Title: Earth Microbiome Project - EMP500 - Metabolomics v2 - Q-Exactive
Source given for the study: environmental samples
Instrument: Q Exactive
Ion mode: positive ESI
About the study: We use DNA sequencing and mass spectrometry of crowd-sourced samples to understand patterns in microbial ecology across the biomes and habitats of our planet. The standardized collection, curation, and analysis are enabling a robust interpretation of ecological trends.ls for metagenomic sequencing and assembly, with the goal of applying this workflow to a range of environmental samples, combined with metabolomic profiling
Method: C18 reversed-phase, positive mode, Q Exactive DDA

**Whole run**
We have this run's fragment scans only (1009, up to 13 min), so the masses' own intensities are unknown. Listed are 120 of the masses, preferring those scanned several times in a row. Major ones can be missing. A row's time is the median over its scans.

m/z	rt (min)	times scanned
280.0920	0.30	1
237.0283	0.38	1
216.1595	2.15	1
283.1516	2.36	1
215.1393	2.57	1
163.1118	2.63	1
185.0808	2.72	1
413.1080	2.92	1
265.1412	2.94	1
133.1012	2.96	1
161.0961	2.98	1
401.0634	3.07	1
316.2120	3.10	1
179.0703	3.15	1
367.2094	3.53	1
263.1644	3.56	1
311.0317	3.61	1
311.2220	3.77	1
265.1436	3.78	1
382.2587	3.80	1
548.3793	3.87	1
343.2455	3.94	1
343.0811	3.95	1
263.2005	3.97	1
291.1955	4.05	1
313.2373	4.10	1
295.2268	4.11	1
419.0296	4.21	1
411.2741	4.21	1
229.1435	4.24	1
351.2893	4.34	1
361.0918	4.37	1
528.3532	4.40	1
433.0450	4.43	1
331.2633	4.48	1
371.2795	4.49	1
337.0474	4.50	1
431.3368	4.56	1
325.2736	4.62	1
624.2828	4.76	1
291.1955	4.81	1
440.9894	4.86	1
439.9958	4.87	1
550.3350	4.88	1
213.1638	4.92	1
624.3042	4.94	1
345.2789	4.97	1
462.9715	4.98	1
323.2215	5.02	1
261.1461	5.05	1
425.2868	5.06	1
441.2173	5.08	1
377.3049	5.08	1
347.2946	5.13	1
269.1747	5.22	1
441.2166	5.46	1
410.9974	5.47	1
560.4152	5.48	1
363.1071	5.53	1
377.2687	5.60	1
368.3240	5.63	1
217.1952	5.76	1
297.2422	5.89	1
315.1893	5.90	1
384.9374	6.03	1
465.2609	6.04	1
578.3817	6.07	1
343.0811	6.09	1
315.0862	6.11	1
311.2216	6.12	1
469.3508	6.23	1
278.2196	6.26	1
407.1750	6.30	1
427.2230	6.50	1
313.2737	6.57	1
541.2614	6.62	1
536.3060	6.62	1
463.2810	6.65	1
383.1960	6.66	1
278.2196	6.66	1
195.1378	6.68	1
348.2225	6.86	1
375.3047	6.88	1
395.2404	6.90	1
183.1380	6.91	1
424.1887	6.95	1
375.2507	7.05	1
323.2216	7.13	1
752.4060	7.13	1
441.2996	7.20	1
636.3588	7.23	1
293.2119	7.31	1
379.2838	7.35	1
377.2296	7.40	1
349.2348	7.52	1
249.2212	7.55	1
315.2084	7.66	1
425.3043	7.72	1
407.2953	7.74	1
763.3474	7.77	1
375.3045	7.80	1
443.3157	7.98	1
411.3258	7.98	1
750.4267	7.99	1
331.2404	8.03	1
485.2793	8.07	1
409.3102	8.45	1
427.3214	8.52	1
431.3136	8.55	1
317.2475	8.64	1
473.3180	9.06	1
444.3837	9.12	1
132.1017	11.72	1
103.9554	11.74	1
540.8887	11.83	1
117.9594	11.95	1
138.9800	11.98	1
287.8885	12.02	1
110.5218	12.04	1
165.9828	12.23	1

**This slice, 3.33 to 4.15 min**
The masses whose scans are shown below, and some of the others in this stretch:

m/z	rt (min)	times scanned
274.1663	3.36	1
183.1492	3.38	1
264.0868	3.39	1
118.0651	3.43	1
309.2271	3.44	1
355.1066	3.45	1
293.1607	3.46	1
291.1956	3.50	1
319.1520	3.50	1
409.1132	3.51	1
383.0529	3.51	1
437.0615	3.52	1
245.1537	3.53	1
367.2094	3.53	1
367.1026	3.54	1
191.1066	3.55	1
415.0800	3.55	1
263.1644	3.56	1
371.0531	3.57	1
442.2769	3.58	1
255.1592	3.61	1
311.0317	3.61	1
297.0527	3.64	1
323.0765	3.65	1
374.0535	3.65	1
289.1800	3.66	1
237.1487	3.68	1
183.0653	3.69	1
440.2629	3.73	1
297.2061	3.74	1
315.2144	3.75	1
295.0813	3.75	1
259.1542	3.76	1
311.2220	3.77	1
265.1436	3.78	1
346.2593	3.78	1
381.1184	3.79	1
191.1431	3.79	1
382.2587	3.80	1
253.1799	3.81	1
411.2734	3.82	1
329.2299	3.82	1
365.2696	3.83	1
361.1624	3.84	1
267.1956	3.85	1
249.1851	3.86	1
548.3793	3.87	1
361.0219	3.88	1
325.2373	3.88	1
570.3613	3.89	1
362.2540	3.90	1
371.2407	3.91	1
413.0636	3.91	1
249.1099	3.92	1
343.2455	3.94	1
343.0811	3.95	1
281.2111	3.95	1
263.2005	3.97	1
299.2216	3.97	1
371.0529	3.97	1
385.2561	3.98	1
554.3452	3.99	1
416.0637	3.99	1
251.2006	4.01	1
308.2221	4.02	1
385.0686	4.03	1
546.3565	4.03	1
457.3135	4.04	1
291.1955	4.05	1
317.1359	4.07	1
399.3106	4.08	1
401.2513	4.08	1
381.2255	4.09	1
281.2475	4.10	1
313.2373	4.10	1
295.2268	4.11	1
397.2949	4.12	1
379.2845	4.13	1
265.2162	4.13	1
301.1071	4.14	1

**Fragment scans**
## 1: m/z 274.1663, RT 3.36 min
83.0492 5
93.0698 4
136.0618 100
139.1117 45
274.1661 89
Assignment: Likely formula C14H19N5O ([M+H]+, ion C14H20N5O+). Likely class: Imidazopyrimidines.
Peaks:
- 274.1661 C14H20N5O+ precursor
- 139.1117 C9H15O+
- 136.0618 C5H6N5+
- 93.0698 C7H9+
- 83.0492 C5H7O+

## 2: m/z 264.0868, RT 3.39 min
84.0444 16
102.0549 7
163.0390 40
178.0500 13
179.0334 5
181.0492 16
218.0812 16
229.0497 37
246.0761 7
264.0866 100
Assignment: The ion is C13H14NO5+.
Peaks:
- 264.0866 C13H14NO5+ precursor
- 246.0761 C13H12NO4+
- 229.0497 C13H9O4+
- 218.0812 C12H12NO3+
- 181.0492 C9H9O4+
- 179.0334 C9H7O4+
- 178.0500 C9H8NO3+
- 163.0390 C9H7O3+
- 102.0549 C4H8NO2+
- 84.0444 C4H6NO+

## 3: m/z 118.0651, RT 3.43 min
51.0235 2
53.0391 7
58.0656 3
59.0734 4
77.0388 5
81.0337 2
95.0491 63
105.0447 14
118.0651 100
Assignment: Ion formula probably C8H8N+.

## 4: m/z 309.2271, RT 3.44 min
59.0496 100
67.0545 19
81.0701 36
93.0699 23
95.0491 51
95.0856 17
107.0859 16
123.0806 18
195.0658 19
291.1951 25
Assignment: Ion formula probably C15H33O6+.
Peaks:
- 123.0806 C8H11O+
- 107.0859 C8H11+
- 95.0856 C7H11+
- 95.0491 C6H7O+
- 93.0699 C7H9+
- 81.0701 C6H9+
- 67.0545 C5H7+
- 59.0496 C3H7O+

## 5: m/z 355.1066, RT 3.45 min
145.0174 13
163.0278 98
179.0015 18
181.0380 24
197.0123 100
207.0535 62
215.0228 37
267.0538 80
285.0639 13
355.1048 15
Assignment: Likely metal adduct ion.

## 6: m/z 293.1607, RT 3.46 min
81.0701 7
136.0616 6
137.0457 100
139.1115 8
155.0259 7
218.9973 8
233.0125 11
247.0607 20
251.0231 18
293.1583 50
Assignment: Tentative formulas, best first: C14H21N4O3+ 0.60. Top candidate: [M+H]+ of C14H20N4O3. If C14H21N4O3+: peaks explained: 139.1115 C9H15O+, 137.0457 C5H5N4O+, 81.0701 C6H9+.

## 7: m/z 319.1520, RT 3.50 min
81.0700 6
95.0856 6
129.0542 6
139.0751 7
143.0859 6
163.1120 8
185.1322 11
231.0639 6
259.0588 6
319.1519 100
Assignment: Ion formula probably C16H24NaO5+. Another ion of the same compound would help confirm this.
Peaks:
- 319.1519 C16H24NaO5+ precursor
- 185.1322 C14H17+
- 163.1120 C11H15O+
- 143.0859 C11H11+
- 139.0751 C8H11O2+
- 129.0542 C6H9O3+
- 95.0856 C7H11+
- 81.0700 C6H9+

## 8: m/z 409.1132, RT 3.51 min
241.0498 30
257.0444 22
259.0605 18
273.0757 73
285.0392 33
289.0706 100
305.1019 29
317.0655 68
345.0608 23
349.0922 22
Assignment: Likely formula C19H20O10 ([M+H]+, ion C19H21O10+).
Peaks:
- 349.0922 C17H17O8+
- 345.0608 C17H13O8+
- 317.0655 C16H13O7+
- 305.1019 C16H17O6+
- 289.0706 C15H13O6+
- 273.0757 C15H13O5+
- 259.0605 C14H11O5+
- 257.0444 C14H9O5+
- 241.0498 C14H9O4+

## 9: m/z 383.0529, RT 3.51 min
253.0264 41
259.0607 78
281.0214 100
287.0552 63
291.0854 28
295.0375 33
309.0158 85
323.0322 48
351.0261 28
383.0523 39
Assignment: Likely formula C17H15ClO8 ([M+H]+, ion C17H16ClO8+).
Peaks:
- 383.0523 C17H16ClO8+ precursor
- 351.0261 C16H12ClO7+
- 323.0322 C15H12ClO6+
- 309.0158 C14H10ClO6+
- 295.0375 C14H12ClO5+
- 291.0854 C15H15O6+
- 287.0552 C15H11O6+
- 281.0214 C13H10ClO5+
- 259.0607 C14H11O5+
- 253.0264 C12H10ClO4+

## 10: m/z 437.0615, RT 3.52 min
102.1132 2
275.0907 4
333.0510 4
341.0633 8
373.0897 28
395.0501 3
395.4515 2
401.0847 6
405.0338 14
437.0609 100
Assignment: Neutral losses: HCl to 401.0847, C2H2O to 395.0501.

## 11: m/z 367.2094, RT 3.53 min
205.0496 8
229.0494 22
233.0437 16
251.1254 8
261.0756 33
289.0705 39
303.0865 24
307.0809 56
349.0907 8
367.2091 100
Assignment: The ion is C18H32NaO6+. A better scan would help confirm this. Some main peaks are unassigned, so the spectrum may be mixed.

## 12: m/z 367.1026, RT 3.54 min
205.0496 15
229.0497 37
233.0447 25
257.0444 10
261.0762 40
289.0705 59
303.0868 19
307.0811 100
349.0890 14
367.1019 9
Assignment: Likely formula C17H18O9 ([M+H]+, ion C17H19O9+).
Peaks:
- 367.1019 C17H19O9+ precursor
- 307.0811 C15H15O7+
- 303.0868 C16H15O6+
- 289.0705 C15H13O6+
- 261.0762 C14H13O5+
- 257.0444 C14H9O5+
- 233.0447 C12H9O5+
- 229.0497 C13H9O4+
- 205.0496 C11H9O4+

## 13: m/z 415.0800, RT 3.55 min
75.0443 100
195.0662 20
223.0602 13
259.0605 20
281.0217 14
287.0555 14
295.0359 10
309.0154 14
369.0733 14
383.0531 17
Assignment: Neutral losses: CH4O to 383.0531, CH2O2 to 369.0733. Small ions: 75.0443 C3H7O2+.

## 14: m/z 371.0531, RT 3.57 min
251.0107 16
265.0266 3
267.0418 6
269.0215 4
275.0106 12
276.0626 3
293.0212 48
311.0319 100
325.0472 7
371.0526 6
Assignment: Likely formula C16H15ClO8 ([M+H]+, ion C16H16ClO8+).
Peaks:
- 371.0526 C16H16ClO8+ precursor
- 325.0472 C15H14ClO6+
- 311.0319 C14H12ClO6+
- 293.0212 C14H10ClO5+
- 275.0106 C14H8ClO4+
- 267.0418 C13H12ClO4+
- 251.0107 C12H8ClO4+

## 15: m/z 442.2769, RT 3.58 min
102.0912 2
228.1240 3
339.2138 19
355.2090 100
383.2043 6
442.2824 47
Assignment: Tentative formulas, best first: C27H40NO2S+ 0.09.

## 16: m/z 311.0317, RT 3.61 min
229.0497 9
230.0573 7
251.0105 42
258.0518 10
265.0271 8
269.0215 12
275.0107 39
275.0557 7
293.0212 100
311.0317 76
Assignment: Likely formula C14H11ClO6 ([M+H]+, ion C14H12ClO6+).
Peaks:
- 311.0317 C14H12ClO6+ precursor
- 293.0212 C14H10ClO5+
- 275.0557 C14H11O6+
- 275.0107 C14H8ClO4+
- 269.0215 C12H10ClO5+
- 265.0271 C13H10ClO4+
- 251.0105 C12H8ClO4+
- 229.0497 C13H9O4+

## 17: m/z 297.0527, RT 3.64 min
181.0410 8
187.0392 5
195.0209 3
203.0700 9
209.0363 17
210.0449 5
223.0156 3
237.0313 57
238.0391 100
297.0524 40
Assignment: Likely formula C14H13ClO5 ([M+H]+, ion C14H14ClO5+).
Peaks:
- 297.0524 C14H14ClO5+ precursor
- 238.0391 C12H11ClO3+•
- 237.0313 C12H10ClO3+
- 209.0363 C11H10ClO2+
- 203.0700 C12H11O3+
- 187.0392 C11H7O3+
- 181.0410 C10H10ClO+

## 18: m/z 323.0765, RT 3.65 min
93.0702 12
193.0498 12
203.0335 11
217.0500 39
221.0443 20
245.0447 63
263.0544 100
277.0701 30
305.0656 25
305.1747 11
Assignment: Likely formula C15H14O8 ([M+H]+, ion C15H15O8+).
Peaks:
- 305.0656 C15H13O7+
- 277.0701 C14H13O6+
- 263.0544 C13H11O6+
- 245.0447 C13H9O5+
- 221.0443 C11H9O5+
- 217.0500 C12H9O4+
- 203.0335 C11H7O4+
- 193.0498 C10H9O4+
- 93.0702 C7H9+

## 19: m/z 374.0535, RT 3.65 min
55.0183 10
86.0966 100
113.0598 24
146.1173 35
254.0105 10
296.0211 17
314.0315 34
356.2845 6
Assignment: Neutral losses: C2H4O2 to 314.0315. Small ions: 146.1173 C7H16NO2+, 113.0598 C6H9O2+, 86.0966 C5H12N+. Commonly read as 86.0966 (leucine or isoleucine immonium), though other structures fit.

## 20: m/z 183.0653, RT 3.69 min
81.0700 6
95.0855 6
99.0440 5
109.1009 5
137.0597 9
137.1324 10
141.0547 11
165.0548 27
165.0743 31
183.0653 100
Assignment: The ion is C9H11O4+. Likely class: Organooxygen compounds.
Peaks:
- 183.0653 C9H11O4+ precursor
- 165.0548 C9H9O3+
- 141.0547 C7H9O3+
- 137.0597 C8H9O2+
- 99.0440 C5H7O2+
- 95.0855 C7H11+
- 81.0700 C6H9+

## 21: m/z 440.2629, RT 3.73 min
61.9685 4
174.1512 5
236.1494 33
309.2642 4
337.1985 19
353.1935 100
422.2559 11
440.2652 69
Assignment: Tentative formulas, best first: C21H39NNaO7+ 0.32.

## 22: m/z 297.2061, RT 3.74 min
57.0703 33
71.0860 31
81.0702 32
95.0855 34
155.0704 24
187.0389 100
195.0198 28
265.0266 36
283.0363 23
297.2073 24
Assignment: Ion formula probably C17H29O4+.
Peaks:
- 297.2073 C17H29O4+ precursor
- 155.0704 C8H11O3+
- 95.0855 C7H11+
- 81.0702 C6H9+
- 71.0860 C5H11+
- 57.0703 C4H9+

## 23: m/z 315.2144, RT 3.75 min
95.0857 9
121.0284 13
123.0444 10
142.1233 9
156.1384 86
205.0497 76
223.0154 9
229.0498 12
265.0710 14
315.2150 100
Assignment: Small ions: 156.1384 C9H18NO+, 95.0857 C7H11+.

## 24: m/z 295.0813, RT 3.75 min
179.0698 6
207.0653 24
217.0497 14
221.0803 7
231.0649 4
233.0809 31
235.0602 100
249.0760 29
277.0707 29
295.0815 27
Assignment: The ion is C14H15O7+.
Peaks:
- 295.0815 C14H15O7+ precursor
- 277.0707 C14H13O6+
- 249.0760 C13H13O5+
- 235.0602 C12H11O5+
- 233.0809 C13H13O4+
- 221.0803 C12H13O4+
- 217.0497 C12H9O4+
- 207.0653 C11H11O4+
- 179.0698 C10H11O3+

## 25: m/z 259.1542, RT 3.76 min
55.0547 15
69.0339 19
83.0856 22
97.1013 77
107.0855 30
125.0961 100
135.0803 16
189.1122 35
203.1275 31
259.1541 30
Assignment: Likely formula C13H22O5 ([M+H]+, ion C13H23O5+). Likely class: Fatty Acyls.
Peaks:
- 259.1541 C13H23O5+ precursor
- 203.1275 C10H19O4+
- 189.1122 C9H17O4+
- 135.0803 C9H11O+
- 125.0961 C8H13O+
- 107.0855 C8H11+
- 97.1013 C7H13+
- 83.0856 C6H11+
- 69.0339 C4H5O+
- 55.0547 C4H7+
Possible structures for C13H22O5 [M+H]+ (probability):
- COC(=O)CCCCCCCC(=O)OCC1CO1 (in silico) (0.05)
- 9-[(3-methyloxiran-2-yl)methoxy]-9-oxononanoic acid, CC1OC1COC(=O)CCCCCCCC(=O)O (0.04)
- 10-(oxiran-2-ylmethoxy)-10-oxodecanoic acid, O=C(O)CCCCCCCCC(=O)OCC1CO1 (0.03)
- other (0.88)

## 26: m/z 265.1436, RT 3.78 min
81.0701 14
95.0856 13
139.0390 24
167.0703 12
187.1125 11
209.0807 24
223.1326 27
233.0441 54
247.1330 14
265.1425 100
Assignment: The ion is C15H21O4+.
Peaks:
- 265.1425 C15H21O4+ precursor
- 247.1330 C15H19O3+
- 223.1326 C13H19O3+
- 209.0807 C11H13O4+
- 187.1125 C13H15O+
- 167.0703 C9H11O3+
- 139.0390 C7H7O3+
- 95.0856 C7H11+
- 81.0701 C6H9+

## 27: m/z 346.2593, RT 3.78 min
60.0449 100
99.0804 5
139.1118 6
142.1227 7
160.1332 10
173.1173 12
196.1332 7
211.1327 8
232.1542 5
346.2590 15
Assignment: Likely formula C18H35NO5 ([M+H]+, ion C18H36NO5+). A better scan would help confirm this.
Peaks:
- 346.2590 C18H36NO5+ precursor
- 232.1542 C11H22NO4+
- 173.1173 C9H17O3+
- 160.1332 C8H18NO2+
- 142.1227 C8H16NO+
- 139.1118 C9H15O+
- 99.0804 C6H11O+
- 60.0449 C2H6NO+
Possible structures for C18H35NO5 [M+H]+ (probability):
- Broussonetine D, O=C(CCCCO)CCCCCCCCC1NC(CO)C(O)C1O (0.06)
- Broussonetine C, O=C(CCCO)CCCCCCCCCC1NC(CO)C(O)C1O (0.05)
- other (0.89)

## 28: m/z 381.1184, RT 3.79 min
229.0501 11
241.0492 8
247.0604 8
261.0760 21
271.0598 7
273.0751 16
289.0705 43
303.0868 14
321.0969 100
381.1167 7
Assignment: Likely formula C18H20O9 ([M+H]+, ion C18H21O9+).
Peaks:
- 381.1167 C18H21O9+ precursor
- 321.0969 C16H17O7+
- 303.0868 C16H15O6+
- 289.0705 C15H13O6+
- 273.0751 C15H13O5+
- 271.0598 C15H11O5+
- 261.0760 C14H13O5+
- 247.0604 C13H11O5+
- 229.0501 C13H9O4+

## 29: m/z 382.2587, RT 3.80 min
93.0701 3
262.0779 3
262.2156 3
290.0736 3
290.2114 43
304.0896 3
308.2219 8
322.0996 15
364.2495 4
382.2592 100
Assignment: Likely formula C21H35NO5 ([M+H]+, ion C21H36NO5+).
Peaks:
- 382.2592 C21H36NO5+ precursor
- 308.2219 C18H30NO3+
- 290.2114 C18H28NO2+
- 262.2156 C17H28NO+
- 93.0701 C7H9+

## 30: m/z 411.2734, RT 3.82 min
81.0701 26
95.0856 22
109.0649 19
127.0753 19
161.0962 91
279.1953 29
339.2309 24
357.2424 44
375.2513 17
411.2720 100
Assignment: Neutral losses: 2 H2O to 375.2513, 3 H2O to 357.2424. Tentative formulas, best first: C23H39O6+ 0.62. If C23H39O6+: peaks explained: 357.2424 C23H33O3+, 339.2309 C23H31O2+, 279.1953 C17H27O3+, 161.0962 C11H13O+, 127.0753 C7H11O2+, 109.0649 C7H9O+, 95.0856 C7H11+, 81.0701 C6H9+. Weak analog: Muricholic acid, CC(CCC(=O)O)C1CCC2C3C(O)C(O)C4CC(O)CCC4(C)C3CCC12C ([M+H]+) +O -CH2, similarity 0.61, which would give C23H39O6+.

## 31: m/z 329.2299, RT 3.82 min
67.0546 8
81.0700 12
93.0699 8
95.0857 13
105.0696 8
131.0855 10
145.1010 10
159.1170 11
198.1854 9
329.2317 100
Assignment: Small ions: 159.1170 C12H15+, 105.0696 C8H9+, 95.0857 C7H11+, 93.0699 C7H9+, 81.0700 C6H9+, 67.0546 C5H7+.

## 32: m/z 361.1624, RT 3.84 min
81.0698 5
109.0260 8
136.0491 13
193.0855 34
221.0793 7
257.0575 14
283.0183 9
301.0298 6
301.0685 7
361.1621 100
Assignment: Ion formula probably C18H26NaO6+.
Peaks:
- 361.1621 C18H26NaO6+ precursor
- 221.0793 C10H14NaO4+
- 193.0855 C11H13O3+
- 109.0260 C4H6NaO2+
- 81.0698 C6H9+

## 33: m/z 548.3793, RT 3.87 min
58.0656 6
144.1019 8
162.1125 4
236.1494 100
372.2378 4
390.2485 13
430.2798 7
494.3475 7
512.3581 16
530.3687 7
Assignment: Likely formula C28H53NO9 ([M+H]+, ion C28H54NO9+).
Peaks:
- 530.3687 C28H52NO8+
- 512.3581 C28H50NO7+
- 494.3475 C28H48NO6+
- 430.2798 C22H40NO7+
- 390.2485 C19H36NO7+
- 236.1494 C10H22NO5+
- 144.1019 C7H14NO2+
- 58.0656 C3H8N+

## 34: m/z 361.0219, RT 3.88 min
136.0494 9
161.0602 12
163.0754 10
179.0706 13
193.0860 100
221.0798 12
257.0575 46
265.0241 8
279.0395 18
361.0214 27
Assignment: No annotation.

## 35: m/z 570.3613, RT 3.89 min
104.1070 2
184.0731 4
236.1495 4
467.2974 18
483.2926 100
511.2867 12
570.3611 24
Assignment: Appears at about the same time as scan 33, and the two masses fit one molecule, C28H53NO9, as [M+H]+ there and [M+Na]+ here. That would make the ion C28H53NNaO9+.
Peaks:
- 570.3611 C28H53NNaO9+ precursor
- 511.2867 C25H44NaO9+
- 483.2926 C24H44NaO8+
- 467.2974 C24H44NaO7+

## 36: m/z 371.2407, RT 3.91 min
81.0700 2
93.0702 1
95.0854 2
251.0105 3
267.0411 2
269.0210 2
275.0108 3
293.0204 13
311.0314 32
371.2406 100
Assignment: Small ions: 95.0854 C7H11+, 81.0700 C6H9+.

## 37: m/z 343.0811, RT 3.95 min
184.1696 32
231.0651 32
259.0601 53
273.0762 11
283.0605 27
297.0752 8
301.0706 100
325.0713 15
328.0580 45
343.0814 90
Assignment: Likely formula C18H14O7 ([M+H]+, ion C18H15O7+).
Peaks:
- 343.0814 C18H15O7+ precursor
- 328.0580 C17H12O7+•
- 325.0713 C18H13O6+
- 301.0706 C16H13O6+
- 297.0752 C17H13O5+
- 283.0605 C16H11O5+
- 273.0762 C15H13O5+
- 259.0601 C14H11O5+
- 231.0651 C13H11O4+
Possible structures for C18H14O7 [M+H]+ (probability):
- CC(=O)C1=C(O)C=C2Oc3c4c(c(C)c(O)c3C2(C)C1=O)OCC4=O (0.08)
- CC(=O)c1c(Cc2cc(O)cc(=O)o2)cc2cc(O)cc(O)c2c1O (0.06)
- O=C1CC(O)Cc2c1c(O)c1c(O)c3c(cc1c2O)OC1OC=CC31 (0.03)
- other (0.83)

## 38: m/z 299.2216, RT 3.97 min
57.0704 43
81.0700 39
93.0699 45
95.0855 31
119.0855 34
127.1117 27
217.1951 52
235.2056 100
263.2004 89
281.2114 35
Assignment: The ion is C17H31O4+.
Peaks:
- 281.2114 C17H29O3+
- 263.2004 C17H27O2+
- 235.2056 C16H27O+
- 217.1951 C16H25+
- 127.1117 C8H15O+
- 119.0855 C9H11+
- 95.0855 C7H11+
- 93.0699 C7H9+
- 81.0700 C6H9+
- 57.0704 C4H9+

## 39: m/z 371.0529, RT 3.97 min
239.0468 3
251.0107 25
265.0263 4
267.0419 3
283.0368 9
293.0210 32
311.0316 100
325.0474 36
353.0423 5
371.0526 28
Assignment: Likely formula C16H15ClO8 ([M+H]+, ion C16H16ClO8+).
Peaks:
- 371.0526 C16H16ClO8+ precursor
- 353.0423 C16H14ClO7+
- 325.0474 C15H14ClO6+
- 311.0316 C14H12ClO6+
- 293.0210 C14H10ClO5+
- 283.0368 C13H12ClO5+
- 265.0263 C13H10ClO4+
- 251.0107 C12H8ClO4+

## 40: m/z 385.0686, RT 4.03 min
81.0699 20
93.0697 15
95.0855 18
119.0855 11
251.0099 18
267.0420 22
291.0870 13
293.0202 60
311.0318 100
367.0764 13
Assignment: Small ions: 119.0855 C9H11+, 95.0855 C7H11+, 93.0697 C7H9+, 81.0699 C6H9+. Tentative formulas, best first: C17H18ClO8+ 0.27; C18H18KO7+ 0.09.

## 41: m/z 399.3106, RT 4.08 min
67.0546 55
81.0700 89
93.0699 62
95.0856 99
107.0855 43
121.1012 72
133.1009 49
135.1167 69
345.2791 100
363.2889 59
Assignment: Ion formula probably C23H43O5+. The call may need more than this one scan.
Peaks:
- 363.2889 C23H39O3+
- 345.2791 C23H37O2+
- 107.0855 C8H11+
- 95.0856 C7H11+
- 93.0699 C7H9+
- 81.0700 C6H9+
- 67.0546 C5H7+

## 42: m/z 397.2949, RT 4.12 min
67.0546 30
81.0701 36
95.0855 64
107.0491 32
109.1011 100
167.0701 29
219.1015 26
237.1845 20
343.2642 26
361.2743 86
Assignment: The ion is C23H41O5+.
Peaks:
- 361.2743 C23H37O3+
- 237.1845 C15H25O2+
- 167.0701 C9H11O3+
- 109.1011 C8H13+
- 107.0491 C7H7O+
- 95.0855 C7H11+
- 81.0701 C6H9+
- 67.0546 C5H7+

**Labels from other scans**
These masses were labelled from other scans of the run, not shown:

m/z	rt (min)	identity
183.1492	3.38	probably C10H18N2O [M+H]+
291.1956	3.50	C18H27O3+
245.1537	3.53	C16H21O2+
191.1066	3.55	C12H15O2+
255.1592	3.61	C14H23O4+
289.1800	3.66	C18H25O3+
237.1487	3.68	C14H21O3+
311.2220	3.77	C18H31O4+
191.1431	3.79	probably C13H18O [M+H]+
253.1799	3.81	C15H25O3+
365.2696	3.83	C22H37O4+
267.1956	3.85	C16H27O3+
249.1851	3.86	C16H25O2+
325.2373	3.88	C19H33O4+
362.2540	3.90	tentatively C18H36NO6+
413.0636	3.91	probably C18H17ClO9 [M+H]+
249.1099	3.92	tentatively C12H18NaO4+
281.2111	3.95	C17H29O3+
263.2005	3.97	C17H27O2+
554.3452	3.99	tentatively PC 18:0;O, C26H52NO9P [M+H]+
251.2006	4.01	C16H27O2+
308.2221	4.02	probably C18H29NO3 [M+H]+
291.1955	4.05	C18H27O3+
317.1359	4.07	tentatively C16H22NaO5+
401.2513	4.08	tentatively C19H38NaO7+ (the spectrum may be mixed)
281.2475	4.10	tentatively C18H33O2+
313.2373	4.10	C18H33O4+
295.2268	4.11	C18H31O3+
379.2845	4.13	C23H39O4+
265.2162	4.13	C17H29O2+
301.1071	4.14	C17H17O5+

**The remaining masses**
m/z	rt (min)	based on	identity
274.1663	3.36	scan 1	probably C14H19N5O [M+H]+
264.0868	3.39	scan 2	C13H14NO5+
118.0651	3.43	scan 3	tentatively C8H8N+
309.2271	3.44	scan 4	tentatively C15H33O6+
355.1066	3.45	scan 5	probably a metal adduct ion
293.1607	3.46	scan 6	unknown
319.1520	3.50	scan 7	tentatively C16H24NaO5+
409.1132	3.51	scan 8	probably C19H20O10 [M+H]+
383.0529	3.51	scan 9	probably C17H15ClO8 [M+H]+
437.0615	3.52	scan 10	unknown
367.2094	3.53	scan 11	probably C18H32NaO6+ (the spectrum may be mixed)
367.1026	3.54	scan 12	probably C17H18O9 [M+H]+
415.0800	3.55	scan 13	unknown
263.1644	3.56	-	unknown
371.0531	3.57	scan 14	probably C16H15ClO8 [M+H]+
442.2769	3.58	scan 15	unknown
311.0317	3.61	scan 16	probably C14H11ClO6 [M+H]+
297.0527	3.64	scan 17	probably C14H13ClO5 [M+H]+
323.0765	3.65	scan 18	probably C15H14O8 [M+H]+
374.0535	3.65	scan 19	unknown
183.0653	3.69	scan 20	C9H11O4+
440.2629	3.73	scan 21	unknown
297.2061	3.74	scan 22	tentatively C17H29O4+
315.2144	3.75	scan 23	unknown
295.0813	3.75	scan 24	C14H15O7+
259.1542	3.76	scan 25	probably C13H22O5 [M+H]+
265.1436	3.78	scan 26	C15H21O4+
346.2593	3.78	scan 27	probably C18H35NO5 [M+H]+
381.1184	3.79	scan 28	probably C18H20O9 [M+H]+
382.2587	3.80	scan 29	probably C21H35NO5 [M+H]+
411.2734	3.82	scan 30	unknown
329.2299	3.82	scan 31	unknown
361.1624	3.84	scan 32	tentatively C18H26NaO6+
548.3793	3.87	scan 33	probably C28H53NO9 [M+H]+
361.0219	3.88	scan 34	unknown
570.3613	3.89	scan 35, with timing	probably [M+Na]+ of the molecule that gives 548.3793 (C28H53NO9)
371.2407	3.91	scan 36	unknown
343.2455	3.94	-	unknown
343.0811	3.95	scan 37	probably C18H14O7 [M+H]+
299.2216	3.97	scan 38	C17H31O4+
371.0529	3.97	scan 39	probably C16H15ClO8 [M+H]+
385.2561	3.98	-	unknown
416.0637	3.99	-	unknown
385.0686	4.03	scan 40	unknown
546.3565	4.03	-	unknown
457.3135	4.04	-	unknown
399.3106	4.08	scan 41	tentatively C23H43O5+
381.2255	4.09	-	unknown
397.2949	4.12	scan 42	C23H41O5+

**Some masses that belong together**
- At 3.87 min, 2 masses probably come from one molecule, C28H53NO9: 548.3793 [M+H]+ and 570.3613 [M+Na]+.